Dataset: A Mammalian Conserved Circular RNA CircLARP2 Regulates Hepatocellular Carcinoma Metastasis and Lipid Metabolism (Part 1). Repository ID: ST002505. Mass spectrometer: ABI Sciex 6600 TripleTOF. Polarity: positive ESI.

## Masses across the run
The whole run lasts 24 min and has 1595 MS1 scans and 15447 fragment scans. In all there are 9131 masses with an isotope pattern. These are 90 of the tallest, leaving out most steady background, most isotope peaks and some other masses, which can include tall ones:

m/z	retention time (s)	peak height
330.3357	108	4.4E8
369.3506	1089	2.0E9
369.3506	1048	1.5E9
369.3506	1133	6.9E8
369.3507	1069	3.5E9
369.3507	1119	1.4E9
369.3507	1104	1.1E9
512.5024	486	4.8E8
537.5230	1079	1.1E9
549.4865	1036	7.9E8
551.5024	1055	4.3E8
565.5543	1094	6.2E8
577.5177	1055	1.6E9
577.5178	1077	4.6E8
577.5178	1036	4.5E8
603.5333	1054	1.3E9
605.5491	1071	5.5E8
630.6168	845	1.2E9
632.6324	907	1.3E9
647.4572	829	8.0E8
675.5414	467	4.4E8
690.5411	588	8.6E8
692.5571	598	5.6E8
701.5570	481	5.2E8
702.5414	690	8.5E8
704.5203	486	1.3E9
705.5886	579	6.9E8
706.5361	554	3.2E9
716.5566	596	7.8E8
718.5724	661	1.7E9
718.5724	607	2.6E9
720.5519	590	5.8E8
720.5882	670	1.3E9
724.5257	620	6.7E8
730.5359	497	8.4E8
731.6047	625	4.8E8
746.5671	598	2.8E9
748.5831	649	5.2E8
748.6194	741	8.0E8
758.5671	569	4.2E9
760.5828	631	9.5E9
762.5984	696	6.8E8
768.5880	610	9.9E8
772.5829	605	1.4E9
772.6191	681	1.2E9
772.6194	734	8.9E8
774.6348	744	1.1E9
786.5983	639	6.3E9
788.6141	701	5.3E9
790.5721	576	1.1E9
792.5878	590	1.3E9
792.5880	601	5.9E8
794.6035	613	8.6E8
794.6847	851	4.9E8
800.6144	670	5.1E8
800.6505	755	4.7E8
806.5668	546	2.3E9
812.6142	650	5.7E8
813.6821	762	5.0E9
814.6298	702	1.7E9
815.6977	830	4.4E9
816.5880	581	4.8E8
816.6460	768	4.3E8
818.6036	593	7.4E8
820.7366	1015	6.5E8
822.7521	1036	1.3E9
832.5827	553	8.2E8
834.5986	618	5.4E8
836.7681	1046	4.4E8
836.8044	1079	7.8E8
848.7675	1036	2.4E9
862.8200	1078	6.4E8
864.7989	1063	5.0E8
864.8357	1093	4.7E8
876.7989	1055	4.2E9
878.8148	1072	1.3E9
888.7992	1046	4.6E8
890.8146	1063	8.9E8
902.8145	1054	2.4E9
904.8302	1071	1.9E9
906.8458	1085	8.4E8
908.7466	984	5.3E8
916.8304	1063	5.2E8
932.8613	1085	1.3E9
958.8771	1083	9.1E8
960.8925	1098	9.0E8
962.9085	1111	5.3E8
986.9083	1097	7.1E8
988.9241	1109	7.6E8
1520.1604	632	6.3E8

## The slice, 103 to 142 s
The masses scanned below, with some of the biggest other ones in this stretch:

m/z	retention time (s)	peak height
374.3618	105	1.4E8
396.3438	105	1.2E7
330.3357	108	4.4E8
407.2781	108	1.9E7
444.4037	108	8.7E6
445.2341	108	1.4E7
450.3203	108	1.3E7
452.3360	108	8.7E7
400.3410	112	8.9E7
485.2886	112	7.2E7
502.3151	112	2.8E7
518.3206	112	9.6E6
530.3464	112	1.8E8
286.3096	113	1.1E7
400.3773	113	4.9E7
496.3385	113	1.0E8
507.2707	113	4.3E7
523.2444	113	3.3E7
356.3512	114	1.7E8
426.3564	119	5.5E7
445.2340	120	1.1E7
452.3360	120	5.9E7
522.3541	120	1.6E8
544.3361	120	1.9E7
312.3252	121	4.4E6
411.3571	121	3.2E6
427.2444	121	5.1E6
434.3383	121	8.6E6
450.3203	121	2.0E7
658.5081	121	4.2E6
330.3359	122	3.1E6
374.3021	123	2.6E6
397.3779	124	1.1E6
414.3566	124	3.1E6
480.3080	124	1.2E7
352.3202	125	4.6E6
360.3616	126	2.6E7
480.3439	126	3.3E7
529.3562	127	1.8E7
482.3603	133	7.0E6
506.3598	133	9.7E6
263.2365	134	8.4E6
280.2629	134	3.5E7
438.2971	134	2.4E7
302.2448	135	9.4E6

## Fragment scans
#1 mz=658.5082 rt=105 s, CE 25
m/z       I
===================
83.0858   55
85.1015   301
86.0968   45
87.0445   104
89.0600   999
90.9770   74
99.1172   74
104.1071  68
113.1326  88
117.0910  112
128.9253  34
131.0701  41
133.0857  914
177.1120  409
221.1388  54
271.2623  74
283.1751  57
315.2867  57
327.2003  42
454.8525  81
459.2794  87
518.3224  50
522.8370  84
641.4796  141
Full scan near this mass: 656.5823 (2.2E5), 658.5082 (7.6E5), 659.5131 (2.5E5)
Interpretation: Ion formula C33H72NO11+; adduct and structure open.
Fragment ions: 83.0858 = C6H11+; 85.1015 = C6H13+; 87.0445 = C4H7O2+; 89.0600 = C4H9O2+; 99.1172 = C7H15+; 113.1326 = C8H17+; 117.0910 = C6H13O2+; 131.0701 = C6H11O3+; 133.0857 = C6H13O3+; 177.1120 = C8H17O4+; 221.1388 = C10H21O5+; 283.1751 = C12H27O7+; 459.2794 = C20H43O11+ (loss of C13H29N)

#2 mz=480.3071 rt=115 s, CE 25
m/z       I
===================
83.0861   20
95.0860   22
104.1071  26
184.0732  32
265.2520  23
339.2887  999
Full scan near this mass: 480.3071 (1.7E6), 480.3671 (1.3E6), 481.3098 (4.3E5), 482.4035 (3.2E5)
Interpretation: LPE 18:1, C23H46NO7P, [M+H]+; lysophosphatidylethanolamine by its class-specific fragments.
Fragment ions: 339.2887 = C21H39O3+ (loss of C2H8NO4P)

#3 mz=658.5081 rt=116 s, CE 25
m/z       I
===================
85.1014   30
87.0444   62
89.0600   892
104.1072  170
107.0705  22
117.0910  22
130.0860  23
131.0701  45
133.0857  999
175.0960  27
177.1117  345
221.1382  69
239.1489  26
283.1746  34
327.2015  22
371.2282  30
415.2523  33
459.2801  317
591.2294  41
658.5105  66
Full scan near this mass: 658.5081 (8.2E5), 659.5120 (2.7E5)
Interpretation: Ion C33H72NO11+, likely [M+NH4]+ of C33H68O11; structure open.
Fragment ions: 87.0444 = C4H7O2+; 89.0600 = C4H9O2+; 131.0701 = C6H11O3+; 133.0857 = C6H13O3+; 177.1117 = C8H17O4+; 221.1382 = C10H21O5+; 459.2801 = C20H43O11+ (loss of C13H29N); 658.5105 = C33H72NO11+ precursor
Structure candidates for C33H68O11 [M+NH4]+, most likely first: C13-Alcohol-10-ethoxylate, CCCCCCCCCCCCCOCCOCCOCCOCCOCCOCCOCCOCCOCCOCCO 0.23; CCCCCCCCCCCC(C)OCCOCCOCCOCCOCCOCCOCCOCCOCCOCCO 0.20; CC(C)CCCCCCCCCCOCCOCCOCCOCCOCCOCCOCCOCCOCCOCCO 0.05; none of these 0.52

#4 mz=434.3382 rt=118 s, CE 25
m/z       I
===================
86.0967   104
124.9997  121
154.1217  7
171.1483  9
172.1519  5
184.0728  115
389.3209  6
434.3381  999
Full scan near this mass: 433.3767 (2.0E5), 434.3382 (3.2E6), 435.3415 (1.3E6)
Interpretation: Ion C23H49NO4P+, likely [M+H]+ of C23H48NO4P; structure open.
Fragment ions: 86.0967 = C5H12N+; 124.9997 = C2H6O4P+; 184.0728 = C5H15NO4P+; 434.3381 = C23H49NO4P+ precursor

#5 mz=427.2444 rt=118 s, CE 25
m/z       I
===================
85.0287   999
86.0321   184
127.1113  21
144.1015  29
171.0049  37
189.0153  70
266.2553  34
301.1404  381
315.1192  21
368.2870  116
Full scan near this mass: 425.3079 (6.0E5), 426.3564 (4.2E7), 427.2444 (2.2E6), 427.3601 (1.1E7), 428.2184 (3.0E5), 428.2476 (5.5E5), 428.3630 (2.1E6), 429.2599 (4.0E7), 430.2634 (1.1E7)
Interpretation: Ion C24H36NaO5+, likely [M+Na]+ of C24H36O5; structure open. The spectrum may be mixed.
Fragment ions: 85.0287 = C4H5O2+; 189.0153 = C8H6NaO4+; 301.1404 = C16H22NaO4+ (loss of C8H14O)
Structure candidates for C24H36O5 [M+Na]+, most likely first: 2-O-octanoyl 1-O-octyl benzene-1,2-dicarboxylate, CCCCCCCCOC(=O)c1ccccc1C(=O)OC(=O)CCCCCCC 0.18; none of these 0.82

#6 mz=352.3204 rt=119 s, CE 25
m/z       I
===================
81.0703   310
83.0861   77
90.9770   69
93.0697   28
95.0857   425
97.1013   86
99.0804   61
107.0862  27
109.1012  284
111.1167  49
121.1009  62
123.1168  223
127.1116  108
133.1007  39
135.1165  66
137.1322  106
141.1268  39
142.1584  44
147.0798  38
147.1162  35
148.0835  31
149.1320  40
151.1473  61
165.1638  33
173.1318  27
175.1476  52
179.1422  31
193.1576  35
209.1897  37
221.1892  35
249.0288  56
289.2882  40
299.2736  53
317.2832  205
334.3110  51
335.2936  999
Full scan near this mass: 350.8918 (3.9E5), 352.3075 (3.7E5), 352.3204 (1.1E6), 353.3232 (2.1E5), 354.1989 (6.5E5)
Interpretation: Ion C22H42NO2+, likely [M+NH4]+ of C22H38O2; structure open.
Fragment ions: 81.0703 = C6H9+; 83.0861 = C6H11+; 95.0857 = C7H11+; 97.1013 = C7H13+; 99.0804 = C6H11O+; 109.1012 = C8H13+; 111.1167 = C8H15+; 121.1009 = C9H13+; 123.1168 = C9H15+; 127.1116 = C8H15O+; 135.1165 = C10H15+; 137.1322 = C10H17+; 149.1320 = C11H17+; 151.1473 = C11H19+; 175.1476 = C13H19+; 289.2882 = C21H37+ (loss of CH5NO2); 299.2736 = C22H35+ (loss of 2 H2O + NH3); 317.2832 = C22H37O+ (loss of H2O + NH3); 334.3110 = C22H40NO+ (loss of H2O); 335.2936 = C22H39O2+ (loss of NH3)

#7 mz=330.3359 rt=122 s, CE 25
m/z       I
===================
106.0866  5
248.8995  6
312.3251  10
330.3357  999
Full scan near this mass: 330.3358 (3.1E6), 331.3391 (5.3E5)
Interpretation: Ion formula C20H44NO2+; adduct and structure open.

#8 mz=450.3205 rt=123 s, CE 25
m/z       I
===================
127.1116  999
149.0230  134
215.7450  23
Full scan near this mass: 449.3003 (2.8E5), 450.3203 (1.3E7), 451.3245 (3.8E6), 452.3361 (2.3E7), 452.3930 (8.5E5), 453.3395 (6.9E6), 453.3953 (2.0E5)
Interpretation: Ion formula C26H44NO5+; adduct and structure open.
Fragment ions: 127.1116 = C8H15O+; 149.0230 = C8H5O3+

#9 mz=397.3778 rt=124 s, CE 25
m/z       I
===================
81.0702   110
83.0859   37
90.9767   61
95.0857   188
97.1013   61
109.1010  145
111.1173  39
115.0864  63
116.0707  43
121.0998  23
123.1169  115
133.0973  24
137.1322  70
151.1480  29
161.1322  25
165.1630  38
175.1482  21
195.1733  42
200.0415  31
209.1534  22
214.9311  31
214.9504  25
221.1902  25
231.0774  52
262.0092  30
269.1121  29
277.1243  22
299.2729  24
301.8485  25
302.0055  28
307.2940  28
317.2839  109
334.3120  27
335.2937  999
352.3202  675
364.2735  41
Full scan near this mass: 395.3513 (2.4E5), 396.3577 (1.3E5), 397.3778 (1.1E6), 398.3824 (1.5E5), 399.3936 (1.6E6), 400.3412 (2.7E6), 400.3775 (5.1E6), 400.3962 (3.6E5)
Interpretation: Ion formula probably C24H49N2O2+. Another ion of the same compound would help confirm this.
Fragment ions: 81.0702 = C6H9+; 95.0857 = C7H11+; 97.1013 = C7H13+; 109.1010 = C8H13+; 115.0864 = C5H11N2O+; 116.0707 = C5H10NO2+; 123.1169 = C9H15+; 137.1322 = C10H17+; 352.3202 = C22H42NO2+ (loss of C2H7N)

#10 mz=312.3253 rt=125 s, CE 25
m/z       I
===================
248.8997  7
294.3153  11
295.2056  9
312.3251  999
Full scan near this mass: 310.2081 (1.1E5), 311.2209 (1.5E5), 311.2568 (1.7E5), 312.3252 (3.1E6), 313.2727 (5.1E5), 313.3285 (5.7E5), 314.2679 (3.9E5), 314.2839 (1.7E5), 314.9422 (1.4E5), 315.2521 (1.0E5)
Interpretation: Ion formula probably C20H42NO+. This scan alone may not settle the call.

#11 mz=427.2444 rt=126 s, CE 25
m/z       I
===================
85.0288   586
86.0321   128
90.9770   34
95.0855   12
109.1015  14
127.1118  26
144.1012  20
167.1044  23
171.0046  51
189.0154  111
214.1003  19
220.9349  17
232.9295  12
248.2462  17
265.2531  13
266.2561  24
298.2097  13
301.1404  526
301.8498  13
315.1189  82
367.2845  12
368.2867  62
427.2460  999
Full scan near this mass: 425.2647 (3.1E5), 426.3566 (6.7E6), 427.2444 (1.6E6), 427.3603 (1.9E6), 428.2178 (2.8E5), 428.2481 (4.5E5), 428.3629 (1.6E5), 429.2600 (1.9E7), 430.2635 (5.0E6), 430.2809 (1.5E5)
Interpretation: Ion C24H36NaO5+, likely [M+Na]+ of C24H36O5; structure open. The spectrum may be mixed.
Fragment ions: 85.0288 = C4H5O2+; 127.1118 = C8H15O+; 189.0154 = C8H6NaO4+; 301.1404 = C16H22NaO4+ (loss of C8H14O); 427.2460 = C24H36NaO5+ precursor
Structure candidates for C24H36O5 [M+Na]+, most likely first: 2-O-octanoyl 1-O-octyl benzene-1,2-dicarboxylate, CCCCCCCCOC(=O)c1ccccc1C(=O)OC(=O)CCCCCCC 0.18; none of these 0.82

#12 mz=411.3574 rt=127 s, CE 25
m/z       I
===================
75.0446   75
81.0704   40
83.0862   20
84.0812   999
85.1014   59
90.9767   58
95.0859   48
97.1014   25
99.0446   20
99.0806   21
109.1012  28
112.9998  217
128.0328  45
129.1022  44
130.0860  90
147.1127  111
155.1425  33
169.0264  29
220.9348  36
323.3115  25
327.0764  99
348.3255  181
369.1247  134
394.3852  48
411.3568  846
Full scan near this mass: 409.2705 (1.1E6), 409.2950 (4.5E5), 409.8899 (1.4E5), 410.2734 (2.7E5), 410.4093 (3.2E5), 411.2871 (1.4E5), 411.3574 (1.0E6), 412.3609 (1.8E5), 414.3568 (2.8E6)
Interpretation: Ion C24H47N2O3+, likely [M+H]+ of C24H46N2O3; structure open. Likely class: Carboxylic acids and derivatives.
Fragment ions: 75.0446 = C3H7O2+; 84.0812 = C5H10N+; 85.1014 = C6H13+; 95.0859 = C7H11+; 129.1022 = C6H13N2O+; 130.0860 = C6H12NO2+; 147.1127 = C6H15N2O2+; 348.3255 = C23H42NO+ (loss of CH5NO2); 411.3568 = C24H47N2O3+ precursor

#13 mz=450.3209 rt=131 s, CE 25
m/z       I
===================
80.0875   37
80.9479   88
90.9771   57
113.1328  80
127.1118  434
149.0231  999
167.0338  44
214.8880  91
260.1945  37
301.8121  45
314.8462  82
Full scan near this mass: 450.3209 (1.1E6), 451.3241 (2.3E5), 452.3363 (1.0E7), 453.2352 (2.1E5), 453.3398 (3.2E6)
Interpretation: Ion formula probably C26H44NO5+.
Fragment ions: 113.1328 = C8H17+; 127.1118 = C8H15O+; 149.0231 = C8H5O3+; 167.0338 = C8H7O4+

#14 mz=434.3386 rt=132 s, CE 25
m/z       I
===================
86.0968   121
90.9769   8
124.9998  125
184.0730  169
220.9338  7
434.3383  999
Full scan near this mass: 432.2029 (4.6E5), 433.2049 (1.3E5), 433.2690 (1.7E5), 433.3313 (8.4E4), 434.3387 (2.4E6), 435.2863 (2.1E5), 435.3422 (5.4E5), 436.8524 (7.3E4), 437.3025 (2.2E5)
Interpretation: Ion C23H49NO4P+, likely [M+H]+ of C23H48NO4P; structure open.
Fragment ions: 86.0968 = C5H12N+; 124.9998 = C2H6O4P+; 184.0730 = C5H15NO4P+; 434.3383 = C23H49NO4P+ precursor

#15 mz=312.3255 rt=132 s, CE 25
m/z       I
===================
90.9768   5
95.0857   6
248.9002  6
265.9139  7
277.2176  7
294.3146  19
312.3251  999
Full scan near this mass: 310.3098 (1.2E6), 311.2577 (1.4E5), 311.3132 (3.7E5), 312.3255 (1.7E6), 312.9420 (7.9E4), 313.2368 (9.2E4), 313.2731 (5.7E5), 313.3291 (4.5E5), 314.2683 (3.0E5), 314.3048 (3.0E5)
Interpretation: Ion formula probably C20H42NO+.

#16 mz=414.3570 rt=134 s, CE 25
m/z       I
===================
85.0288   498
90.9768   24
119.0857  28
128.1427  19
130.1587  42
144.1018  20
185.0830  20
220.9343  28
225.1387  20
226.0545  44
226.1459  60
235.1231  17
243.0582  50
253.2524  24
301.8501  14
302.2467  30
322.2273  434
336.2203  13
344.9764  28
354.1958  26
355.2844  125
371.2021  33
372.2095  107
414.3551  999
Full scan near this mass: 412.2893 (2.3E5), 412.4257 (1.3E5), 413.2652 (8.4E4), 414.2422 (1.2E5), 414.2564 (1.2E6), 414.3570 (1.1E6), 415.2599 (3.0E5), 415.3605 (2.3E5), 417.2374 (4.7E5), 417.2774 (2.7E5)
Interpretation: Fragments with one fitting formula: 130.1587 C8H20N+, 119.0857 C9H11+, 85.0288 C4H5O2+. The spectrum may be mixed.

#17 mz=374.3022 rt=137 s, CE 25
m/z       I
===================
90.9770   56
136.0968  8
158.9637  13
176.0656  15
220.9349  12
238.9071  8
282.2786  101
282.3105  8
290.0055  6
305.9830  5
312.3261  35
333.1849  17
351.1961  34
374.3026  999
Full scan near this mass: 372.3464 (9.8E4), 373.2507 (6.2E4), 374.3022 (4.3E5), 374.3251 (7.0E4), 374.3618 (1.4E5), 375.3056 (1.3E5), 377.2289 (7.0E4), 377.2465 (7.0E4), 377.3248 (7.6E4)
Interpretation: Ion formula C22H41NNaO2+; adduct and structure open. Another ion of the same compound would help confirm this.

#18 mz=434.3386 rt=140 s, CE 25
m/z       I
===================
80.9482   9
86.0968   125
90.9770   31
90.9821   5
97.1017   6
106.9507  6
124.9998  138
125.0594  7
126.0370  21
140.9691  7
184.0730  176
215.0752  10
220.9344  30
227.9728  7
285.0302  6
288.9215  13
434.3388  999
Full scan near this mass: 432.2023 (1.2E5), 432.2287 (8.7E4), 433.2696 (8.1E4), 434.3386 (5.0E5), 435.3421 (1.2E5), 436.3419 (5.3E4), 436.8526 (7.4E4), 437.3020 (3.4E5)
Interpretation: Ion C23H49NO4P+, likely [M+H]+ of C23H48NO4P; structure open.
Fragment ions: 86.0968 = C5H12N+; 124.9998 = C2H6O4P+; 184.0730 = C5H15NO4P+; 434.3388 = C23H49NO4P+ precursor

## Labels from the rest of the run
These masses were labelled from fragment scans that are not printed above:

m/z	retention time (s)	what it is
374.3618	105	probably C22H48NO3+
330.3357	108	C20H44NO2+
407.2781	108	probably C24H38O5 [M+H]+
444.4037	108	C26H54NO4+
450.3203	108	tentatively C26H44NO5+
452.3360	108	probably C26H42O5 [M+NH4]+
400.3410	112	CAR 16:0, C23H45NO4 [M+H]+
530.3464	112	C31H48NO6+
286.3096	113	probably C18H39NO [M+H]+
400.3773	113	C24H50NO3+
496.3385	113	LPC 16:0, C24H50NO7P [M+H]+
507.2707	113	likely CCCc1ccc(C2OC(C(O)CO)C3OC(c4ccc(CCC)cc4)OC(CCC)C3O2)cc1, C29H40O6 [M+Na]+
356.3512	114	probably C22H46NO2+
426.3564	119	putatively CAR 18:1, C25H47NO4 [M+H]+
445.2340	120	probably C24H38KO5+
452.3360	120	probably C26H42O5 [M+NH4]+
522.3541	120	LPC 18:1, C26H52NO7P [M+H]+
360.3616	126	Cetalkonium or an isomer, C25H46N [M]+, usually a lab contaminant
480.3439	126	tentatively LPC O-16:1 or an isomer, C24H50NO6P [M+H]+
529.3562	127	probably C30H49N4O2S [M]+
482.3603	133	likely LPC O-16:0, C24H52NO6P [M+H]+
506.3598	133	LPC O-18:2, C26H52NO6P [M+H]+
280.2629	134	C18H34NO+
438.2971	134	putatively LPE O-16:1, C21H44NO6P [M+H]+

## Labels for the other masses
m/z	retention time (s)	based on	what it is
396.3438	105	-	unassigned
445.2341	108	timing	probably [M+K]+ of the molecule that gives 407.2781 (C24H38O5)
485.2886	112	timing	probably [M+H]+ of the molecule that gives 507.2707 (C29H40O6)
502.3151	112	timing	probably [M+NH4]+ of the molecule that gives 507.2707 (C29H40O6)
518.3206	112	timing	probably [M+Na]+ of the molecule that gives 496.3385 (LPC 16:0)
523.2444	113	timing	probably [M+K]+ of the molecule that gives 507.2707 (C29H40O6)
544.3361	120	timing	probably [M+Na]+ of the molecule that gives 522.3541 (LPC 18:1)
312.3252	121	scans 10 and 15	tentatively C20H42NO+
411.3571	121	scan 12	probably C24H46N2O3 [M+H]+
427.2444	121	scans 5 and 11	probably C24H36O5 [M+Na]+ (the spectrum may be mixed)
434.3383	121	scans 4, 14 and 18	probably C23H48NO4P [M+H]+
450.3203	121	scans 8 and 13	C26H44NO5+
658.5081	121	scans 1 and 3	probably C33H68O11 [M+NH4]+
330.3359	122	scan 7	probably C20H44NO2+
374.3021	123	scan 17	probably C22H41NNaO2+
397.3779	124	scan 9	tentatively C24H49N2O2+
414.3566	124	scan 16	unassigned
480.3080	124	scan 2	LPE 18:1, C23H46NO7P [M+H]+
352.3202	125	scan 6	probably C22H38O2 [M+NH4]+
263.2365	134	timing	probably [M+H-NH3]+ of the molecule that gives 280.2629 (C18H33NO)
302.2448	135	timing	probably [M+Na]+ of the molecule that gives 280.2629 (C18H33NO)

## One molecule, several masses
- At 108 s, 2 masses probably come from one molecule, C24H38O5: 407.2781 [M+H]+ and 445.2341 [M+K]+.
- At 113 s, 2 masses probably come from one molecule, LPC 16:0 (C24H50NO7P): 496.3385 [M+H]+ and 518.3206 [M+Na]+.
- At 113 s, 4 masses probably come from one molecule, likely CCCc1ccc(C2OC(C(O)CO)C3OC(c4ccc(CCC)cc4)OC(CCC)C3O2)cc1 (C29H40O6): 507.2707 [M+Na]+, 485.2886 [M+H]+, 502.3151 [M+NH4]+ and 523.2444 [M+K]+.
- At 120 s, 2 masses probably come from one molecule, LPC 18:1 (C26H52NO7P): 522.3541 [M+H]+ and 544.3361 [M+Na]+.
- At 134 s, 3 masses probably come from one molecule, C18H33NO: 280.2629 [M+H]+, 302.2448 [M+Na]+ and 263.2365 [M+H-NH3]+.